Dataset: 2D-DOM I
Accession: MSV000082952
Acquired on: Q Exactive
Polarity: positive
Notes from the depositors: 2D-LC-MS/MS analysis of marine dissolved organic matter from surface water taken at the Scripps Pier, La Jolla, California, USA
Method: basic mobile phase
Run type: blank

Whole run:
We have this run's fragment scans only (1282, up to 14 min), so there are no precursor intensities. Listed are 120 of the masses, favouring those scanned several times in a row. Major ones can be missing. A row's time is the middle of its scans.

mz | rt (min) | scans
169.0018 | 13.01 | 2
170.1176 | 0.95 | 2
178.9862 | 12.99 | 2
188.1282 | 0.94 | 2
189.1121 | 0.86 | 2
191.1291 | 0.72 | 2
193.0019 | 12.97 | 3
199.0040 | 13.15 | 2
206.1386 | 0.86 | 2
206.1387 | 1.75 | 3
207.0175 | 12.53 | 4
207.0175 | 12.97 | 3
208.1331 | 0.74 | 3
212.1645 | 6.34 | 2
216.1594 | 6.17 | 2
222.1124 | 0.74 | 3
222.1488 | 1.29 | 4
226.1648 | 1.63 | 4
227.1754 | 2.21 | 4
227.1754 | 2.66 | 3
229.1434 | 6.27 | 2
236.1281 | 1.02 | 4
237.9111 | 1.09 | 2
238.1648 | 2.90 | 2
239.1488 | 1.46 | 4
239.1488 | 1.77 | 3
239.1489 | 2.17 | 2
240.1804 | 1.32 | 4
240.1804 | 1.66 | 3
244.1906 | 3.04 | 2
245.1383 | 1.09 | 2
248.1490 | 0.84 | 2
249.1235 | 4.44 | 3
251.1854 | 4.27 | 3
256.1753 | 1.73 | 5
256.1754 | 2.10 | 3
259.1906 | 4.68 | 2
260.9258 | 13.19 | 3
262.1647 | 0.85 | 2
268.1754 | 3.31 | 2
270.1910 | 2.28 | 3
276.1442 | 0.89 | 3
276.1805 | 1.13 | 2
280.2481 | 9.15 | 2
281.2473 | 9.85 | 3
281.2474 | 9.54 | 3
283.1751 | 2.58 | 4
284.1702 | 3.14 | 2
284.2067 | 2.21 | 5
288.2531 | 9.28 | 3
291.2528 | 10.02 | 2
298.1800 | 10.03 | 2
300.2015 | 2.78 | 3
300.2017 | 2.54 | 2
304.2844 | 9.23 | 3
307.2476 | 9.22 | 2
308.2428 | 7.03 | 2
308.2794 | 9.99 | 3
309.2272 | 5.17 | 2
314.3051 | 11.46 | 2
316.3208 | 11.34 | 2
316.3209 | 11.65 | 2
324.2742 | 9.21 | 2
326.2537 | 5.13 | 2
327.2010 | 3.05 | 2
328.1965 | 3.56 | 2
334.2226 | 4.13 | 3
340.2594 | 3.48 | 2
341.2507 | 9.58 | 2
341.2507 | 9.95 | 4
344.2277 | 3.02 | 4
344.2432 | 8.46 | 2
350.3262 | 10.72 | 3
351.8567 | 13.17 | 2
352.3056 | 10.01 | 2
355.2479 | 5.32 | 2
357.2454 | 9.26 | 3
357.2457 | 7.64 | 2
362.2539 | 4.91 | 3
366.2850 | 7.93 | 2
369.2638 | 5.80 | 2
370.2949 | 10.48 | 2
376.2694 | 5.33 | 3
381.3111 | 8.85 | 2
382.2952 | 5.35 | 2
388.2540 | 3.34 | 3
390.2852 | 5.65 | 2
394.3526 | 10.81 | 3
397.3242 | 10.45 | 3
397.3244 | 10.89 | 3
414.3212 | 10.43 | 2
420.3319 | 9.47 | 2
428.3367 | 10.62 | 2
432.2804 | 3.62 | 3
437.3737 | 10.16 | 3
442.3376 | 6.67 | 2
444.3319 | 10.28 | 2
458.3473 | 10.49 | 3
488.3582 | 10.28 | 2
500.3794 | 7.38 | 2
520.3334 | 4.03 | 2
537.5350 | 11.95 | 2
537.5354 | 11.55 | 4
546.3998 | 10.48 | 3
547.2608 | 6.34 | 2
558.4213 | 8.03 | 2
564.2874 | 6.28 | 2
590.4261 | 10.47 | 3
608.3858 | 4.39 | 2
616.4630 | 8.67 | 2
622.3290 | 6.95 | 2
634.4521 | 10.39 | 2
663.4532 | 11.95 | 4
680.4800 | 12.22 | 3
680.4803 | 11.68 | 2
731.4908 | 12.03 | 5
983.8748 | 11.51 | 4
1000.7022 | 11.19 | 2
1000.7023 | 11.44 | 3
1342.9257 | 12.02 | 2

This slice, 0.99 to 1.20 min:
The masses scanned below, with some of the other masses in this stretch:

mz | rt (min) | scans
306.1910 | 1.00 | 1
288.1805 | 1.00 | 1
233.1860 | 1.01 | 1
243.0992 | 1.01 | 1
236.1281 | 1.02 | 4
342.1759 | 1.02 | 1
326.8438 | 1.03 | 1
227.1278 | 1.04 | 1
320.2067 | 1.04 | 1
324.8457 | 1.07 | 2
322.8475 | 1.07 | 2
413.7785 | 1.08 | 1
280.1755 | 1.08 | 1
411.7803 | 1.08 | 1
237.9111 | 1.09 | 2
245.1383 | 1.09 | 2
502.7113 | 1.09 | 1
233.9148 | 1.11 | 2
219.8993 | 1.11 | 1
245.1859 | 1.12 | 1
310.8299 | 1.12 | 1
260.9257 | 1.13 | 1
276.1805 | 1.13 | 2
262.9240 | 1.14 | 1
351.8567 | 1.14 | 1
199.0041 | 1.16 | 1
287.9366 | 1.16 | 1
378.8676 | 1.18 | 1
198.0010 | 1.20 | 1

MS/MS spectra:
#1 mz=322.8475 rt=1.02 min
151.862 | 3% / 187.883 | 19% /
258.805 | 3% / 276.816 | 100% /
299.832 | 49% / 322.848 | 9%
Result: Reads as inorganic or metal-containing ion.

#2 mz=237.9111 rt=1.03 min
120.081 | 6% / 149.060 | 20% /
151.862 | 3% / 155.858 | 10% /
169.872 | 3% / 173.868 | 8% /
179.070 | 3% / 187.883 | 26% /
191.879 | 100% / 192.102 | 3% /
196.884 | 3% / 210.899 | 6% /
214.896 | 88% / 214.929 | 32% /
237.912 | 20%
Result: Reads as inorganic or metal-containing ion.

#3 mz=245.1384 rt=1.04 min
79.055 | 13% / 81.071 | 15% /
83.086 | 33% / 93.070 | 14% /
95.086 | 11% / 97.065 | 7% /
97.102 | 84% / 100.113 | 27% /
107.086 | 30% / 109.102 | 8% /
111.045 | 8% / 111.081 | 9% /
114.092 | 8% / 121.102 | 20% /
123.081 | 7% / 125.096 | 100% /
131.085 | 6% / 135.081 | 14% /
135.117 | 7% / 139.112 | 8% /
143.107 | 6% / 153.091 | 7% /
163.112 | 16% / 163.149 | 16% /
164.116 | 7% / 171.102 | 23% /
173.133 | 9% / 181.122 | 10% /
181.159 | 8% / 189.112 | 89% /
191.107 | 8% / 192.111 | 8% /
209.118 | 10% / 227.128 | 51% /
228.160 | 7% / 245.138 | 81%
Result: The ion is C12H21O5+.
Fragment ions:
245.138: C12H21O5+ precursor
227.128: C12H19O4+ loss of H2O
209.118: C12H17O3+ loss of 2 H2O
191.107: C12H15O2+ loss of 3 H2O
189.112: C9H17O4+ loss of C3H4O
181.122: C11H17O2+ loss of CH2O2 + H2O
171.102: C9H15O3+ loss of C3H6O2
163.112: C11H15O+
153.091: C9H13O2+ loss of C3H8O3
143.107: C8H15O2+ loss of C4H6O3
139.112: C9H15O+ loss of C3H6O4
135.117: C10H15+ loss of C2H6O5
135.081: C9H11O+
131.085: C10H11+
125.096: C8H13O+ loss of C4H8O4
123.081: C8H11O+ loss of C4H10O4
121.102: C9H13+ loss of C3H8O5
111.081: C7H11O+ loss of C5H10O4
111.045: C6H7O2+ loss of C6H14O3
109.102: C8H13+ loss of C4H8O5
107.086: C8H11+ loss of C4H10O5
97.102: C7H13+ loss of C5H8O5
97.065: C6H9O+ loss of C6H12O4
95.086: C7H11+ loss of C5H10O5
93.070: C7H9+ loss of C5H12O5
83.086: C6H11+ loss of C6H10O5
81.071: C6H9+ loss of C6H12O5
79.055: C6H7+ loss of C6H14O5

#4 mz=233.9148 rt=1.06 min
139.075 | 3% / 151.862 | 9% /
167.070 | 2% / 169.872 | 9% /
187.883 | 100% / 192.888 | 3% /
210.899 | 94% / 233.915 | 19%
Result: Reads as inorganic or metal-containing ion.

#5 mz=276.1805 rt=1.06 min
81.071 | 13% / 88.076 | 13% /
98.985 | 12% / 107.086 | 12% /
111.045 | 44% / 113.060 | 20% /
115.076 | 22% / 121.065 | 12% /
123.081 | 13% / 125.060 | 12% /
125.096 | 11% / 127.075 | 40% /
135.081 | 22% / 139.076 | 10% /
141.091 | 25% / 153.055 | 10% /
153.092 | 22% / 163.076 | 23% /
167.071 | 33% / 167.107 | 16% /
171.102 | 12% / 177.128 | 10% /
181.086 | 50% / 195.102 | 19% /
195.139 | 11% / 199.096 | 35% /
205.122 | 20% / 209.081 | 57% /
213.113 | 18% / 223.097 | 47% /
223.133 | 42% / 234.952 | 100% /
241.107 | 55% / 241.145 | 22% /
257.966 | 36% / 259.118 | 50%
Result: Tentative composition C13H26NO5+.
Fragment ions:
241.145: C13H21O4+ loss of H2O + NH3
223.133: C13H19O3+ loss of 2 H2O + NH3
213.113: C11H17O4+
205.122: C13H17O2+
199.096: C10H15O4+
195.139: C12H19O2+
195.102: C11H15O3+
181.086: C10H13O3+
177.128: C12H17O+
171.102: C9H15O3+ loss of C4H11NO2
167.107: C10H15O2+
163.076: C10H11O2+
141.091: C8H13O2+ loss of C5H13NO3
139.076: C8H11O2+
135.081: C9H11O+
127.075: C7H11O2+ loss of C6H15NO3
125.096: C8H13O+ loss of C5H13NO4
125.060: C7H9O2+
123.081: C8H11O+
121.065: C8H9O+
115.076: C6H11O2+ loss of C7H15NO3
113.060: C6H9O2+ loss of C7H17NO3
111.045: C6H7O2+
107.086: C8H11+
88.076: C4H10NO+ loss of C9H16O4
81.071: C6H9+ loss of C7H17NO5

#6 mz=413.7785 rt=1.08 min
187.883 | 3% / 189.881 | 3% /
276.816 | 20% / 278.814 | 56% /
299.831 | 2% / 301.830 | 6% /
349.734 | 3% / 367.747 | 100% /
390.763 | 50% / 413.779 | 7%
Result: Reads as inorganic or metal-containing ion.

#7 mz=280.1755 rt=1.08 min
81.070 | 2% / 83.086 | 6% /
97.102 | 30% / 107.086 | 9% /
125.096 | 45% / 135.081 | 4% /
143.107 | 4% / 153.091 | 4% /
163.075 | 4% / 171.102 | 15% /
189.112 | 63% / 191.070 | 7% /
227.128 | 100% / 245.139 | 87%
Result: Ion C12H26NO6+, likely [M+NH4]+ of C12H22O6; structure open.
Fragment ions:
245.139: C12H21O5+ loss of H2O + NH3
227.128: C12H19O4+ loss of 2 H2O + NH3
189.112: C9H17O4+ loss of C3H9NO2
171.102: C9H15O3+
153.091: C9H13O2+
143.107: C8H15O2+ loss of C4H11NO4
125.096: C8H13O+
107.086: C8H11+
97.102: C7H13+ loss of C5H13NO6
83.086: C6H11+ loss of C6H15NO6

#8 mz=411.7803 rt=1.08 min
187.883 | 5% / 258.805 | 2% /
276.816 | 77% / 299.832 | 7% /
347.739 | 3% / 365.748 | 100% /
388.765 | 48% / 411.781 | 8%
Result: Reads as inorganic or metal-containing ion.

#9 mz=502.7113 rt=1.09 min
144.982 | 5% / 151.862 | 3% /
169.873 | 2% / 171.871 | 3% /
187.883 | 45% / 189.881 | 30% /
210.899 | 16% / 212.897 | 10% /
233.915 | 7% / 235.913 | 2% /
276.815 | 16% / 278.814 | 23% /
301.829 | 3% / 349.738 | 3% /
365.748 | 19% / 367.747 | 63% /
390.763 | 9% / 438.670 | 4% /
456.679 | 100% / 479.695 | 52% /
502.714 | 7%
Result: Reads as inorganic or metal-containing ion.

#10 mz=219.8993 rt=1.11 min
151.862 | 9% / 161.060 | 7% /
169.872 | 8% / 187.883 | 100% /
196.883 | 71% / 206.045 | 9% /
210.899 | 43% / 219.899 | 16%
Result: Reads as inorganic or metal-containing ion.

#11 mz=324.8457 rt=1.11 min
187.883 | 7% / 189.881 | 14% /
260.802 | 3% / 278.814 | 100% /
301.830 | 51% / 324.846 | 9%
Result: Reads as inorganic or metal-containing ion.

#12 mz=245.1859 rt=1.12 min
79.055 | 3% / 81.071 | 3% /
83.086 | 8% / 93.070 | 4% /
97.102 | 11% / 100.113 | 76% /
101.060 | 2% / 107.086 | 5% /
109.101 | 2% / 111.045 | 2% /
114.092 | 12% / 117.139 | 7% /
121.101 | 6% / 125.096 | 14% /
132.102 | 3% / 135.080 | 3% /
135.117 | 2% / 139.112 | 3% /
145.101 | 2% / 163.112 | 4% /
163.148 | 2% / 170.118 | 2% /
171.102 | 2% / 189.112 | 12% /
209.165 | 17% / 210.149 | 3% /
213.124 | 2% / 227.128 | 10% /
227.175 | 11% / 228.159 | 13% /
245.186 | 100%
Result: Ion C12H25N2O3+, likely [M+H]+ of C12H24N2O3; structure open.
Chance of each structure for C12H24N2O3 [M+H]+:
6-(6-aminohexylamino)-6-oxohexanoic acid, NCCCCCCNC(=O)CCCCC(=O)O (in silico), p=0.09
N-(6-aminohexanoyl)-6-aminohexanoic acid, NCCCCCC(=O)NCCCCCC(=O)O, p=0.04
other, p=0.87
Fragment ions:
245.186: C12H25N2O3+ precursor
228.159: C12H22NO3+ loss of NH3
227.175: C12H23N2O2+ loss of H2O
210.149: C12H20NO2+ loss of H2O + NH3
209.165: C12H21N2O+ loss of 2 H2O
163.112: C11H15O+
125.096: C8H13O+ loss of C4H12N2O2
121.101: C9H13+
117.139: C6H17N2+ loss of C6H8O3
114.092: C6H12NO+ loss of C6H13NO2
107.086: C8H11+
100.113: C6H14N+ loss of C6H11NO3
97.102: C7H13+ loss of C5H12N2O3
93.070: C7H9+
83.086: C6H11+ loss of C6H14N2O3

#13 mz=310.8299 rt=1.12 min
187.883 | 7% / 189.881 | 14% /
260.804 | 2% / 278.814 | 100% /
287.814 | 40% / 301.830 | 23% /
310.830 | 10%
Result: Reads as inorganic or metal-containing ion.

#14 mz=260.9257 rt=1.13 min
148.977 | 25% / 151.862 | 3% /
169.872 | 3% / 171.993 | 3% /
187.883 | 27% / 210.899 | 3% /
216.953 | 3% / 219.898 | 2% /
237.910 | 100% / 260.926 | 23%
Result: Reads as inorganic or metal-containing ion.

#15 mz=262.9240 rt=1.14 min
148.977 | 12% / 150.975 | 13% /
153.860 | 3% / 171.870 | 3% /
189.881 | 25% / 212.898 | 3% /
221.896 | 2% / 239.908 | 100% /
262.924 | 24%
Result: Reads as inorganic or metal-containing ion.

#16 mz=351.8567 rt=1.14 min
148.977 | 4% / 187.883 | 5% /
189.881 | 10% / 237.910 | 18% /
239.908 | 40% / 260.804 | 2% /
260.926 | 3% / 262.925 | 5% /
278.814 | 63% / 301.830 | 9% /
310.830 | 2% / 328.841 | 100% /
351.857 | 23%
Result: Reads as inorganic or metal-containing ion.

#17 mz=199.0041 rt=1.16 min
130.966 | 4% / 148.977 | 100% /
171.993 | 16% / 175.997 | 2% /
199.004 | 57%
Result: Reads as inorganic or metal-containing ion.

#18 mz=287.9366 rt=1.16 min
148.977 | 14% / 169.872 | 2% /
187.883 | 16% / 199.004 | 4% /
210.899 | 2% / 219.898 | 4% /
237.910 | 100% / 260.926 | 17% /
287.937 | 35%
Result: Reads as inorganic or metal-containing ion.

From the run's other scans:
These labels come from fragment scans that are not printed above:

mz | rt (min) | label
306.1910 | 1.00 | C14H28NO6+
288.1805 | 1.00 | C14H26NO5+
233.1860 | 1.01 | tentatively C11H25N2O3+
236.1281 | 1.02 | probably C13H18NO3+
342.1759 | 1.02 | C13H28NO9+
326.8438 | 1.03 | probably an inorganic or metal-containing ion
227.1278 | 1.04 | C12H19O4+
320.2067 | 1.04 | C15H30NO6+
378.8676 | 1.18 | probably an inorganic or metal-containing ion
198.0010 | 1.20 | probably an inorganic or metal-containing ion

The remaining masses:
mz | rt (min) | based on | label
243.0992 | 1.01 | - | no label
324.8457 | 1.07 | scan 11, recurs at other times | probably an inorganic or metal-containing ion (perhaps background, or a peak's tail)
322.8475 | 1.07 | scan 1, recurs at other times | probably an inorganic or metal-containing ion (perhaps background, or a peak's tail)
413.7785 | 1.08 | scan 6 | probably an inorganic or metal-containing ion
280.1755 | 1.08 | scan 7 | probably C12H22O6 [M+NH4]+
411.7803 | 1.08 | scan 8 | probably an inorganic or metal-containing ion
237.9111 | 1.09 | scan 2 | probably an inorganic or metal-containing ion
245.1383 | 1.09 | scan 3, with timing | probably [M+H-H2O]+ of the molecule that gives 280.1755 (C12H22O6)
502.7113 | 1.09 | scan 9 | probably an inorganic or metal-containing ion
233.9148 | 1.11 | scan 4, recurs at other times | probably an inorganic or metal-containing ion (perhaps background, or a peak's tail)
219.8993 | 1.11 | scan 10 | probably an inorganic or metal-containing ion
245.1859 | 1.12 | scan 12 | probably C12H24N2O3 [M+H]+
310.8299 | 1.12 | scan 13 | probably an inorganic or metal-containing ion
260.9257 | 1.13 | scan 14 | probably an inorganic or metal-containing ion
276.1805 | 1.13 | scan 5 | tentatively C13H26NO5+
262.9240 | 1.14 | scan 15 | probably an inorganic or metal-containing ion
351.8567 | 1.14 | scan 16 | probably an inorganic or metal-containing ion
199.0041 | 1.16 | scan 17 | probably an inorganic or metal-containing ion
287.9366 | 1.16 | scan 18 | probably an inorganic or metal-containing ion

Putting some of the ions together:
- At 1.08 min, 2 masses probably come from one molecule, C12H22O6: 280.1755 [M+NH4]+ and 245.1383 [M+H-H2O]+.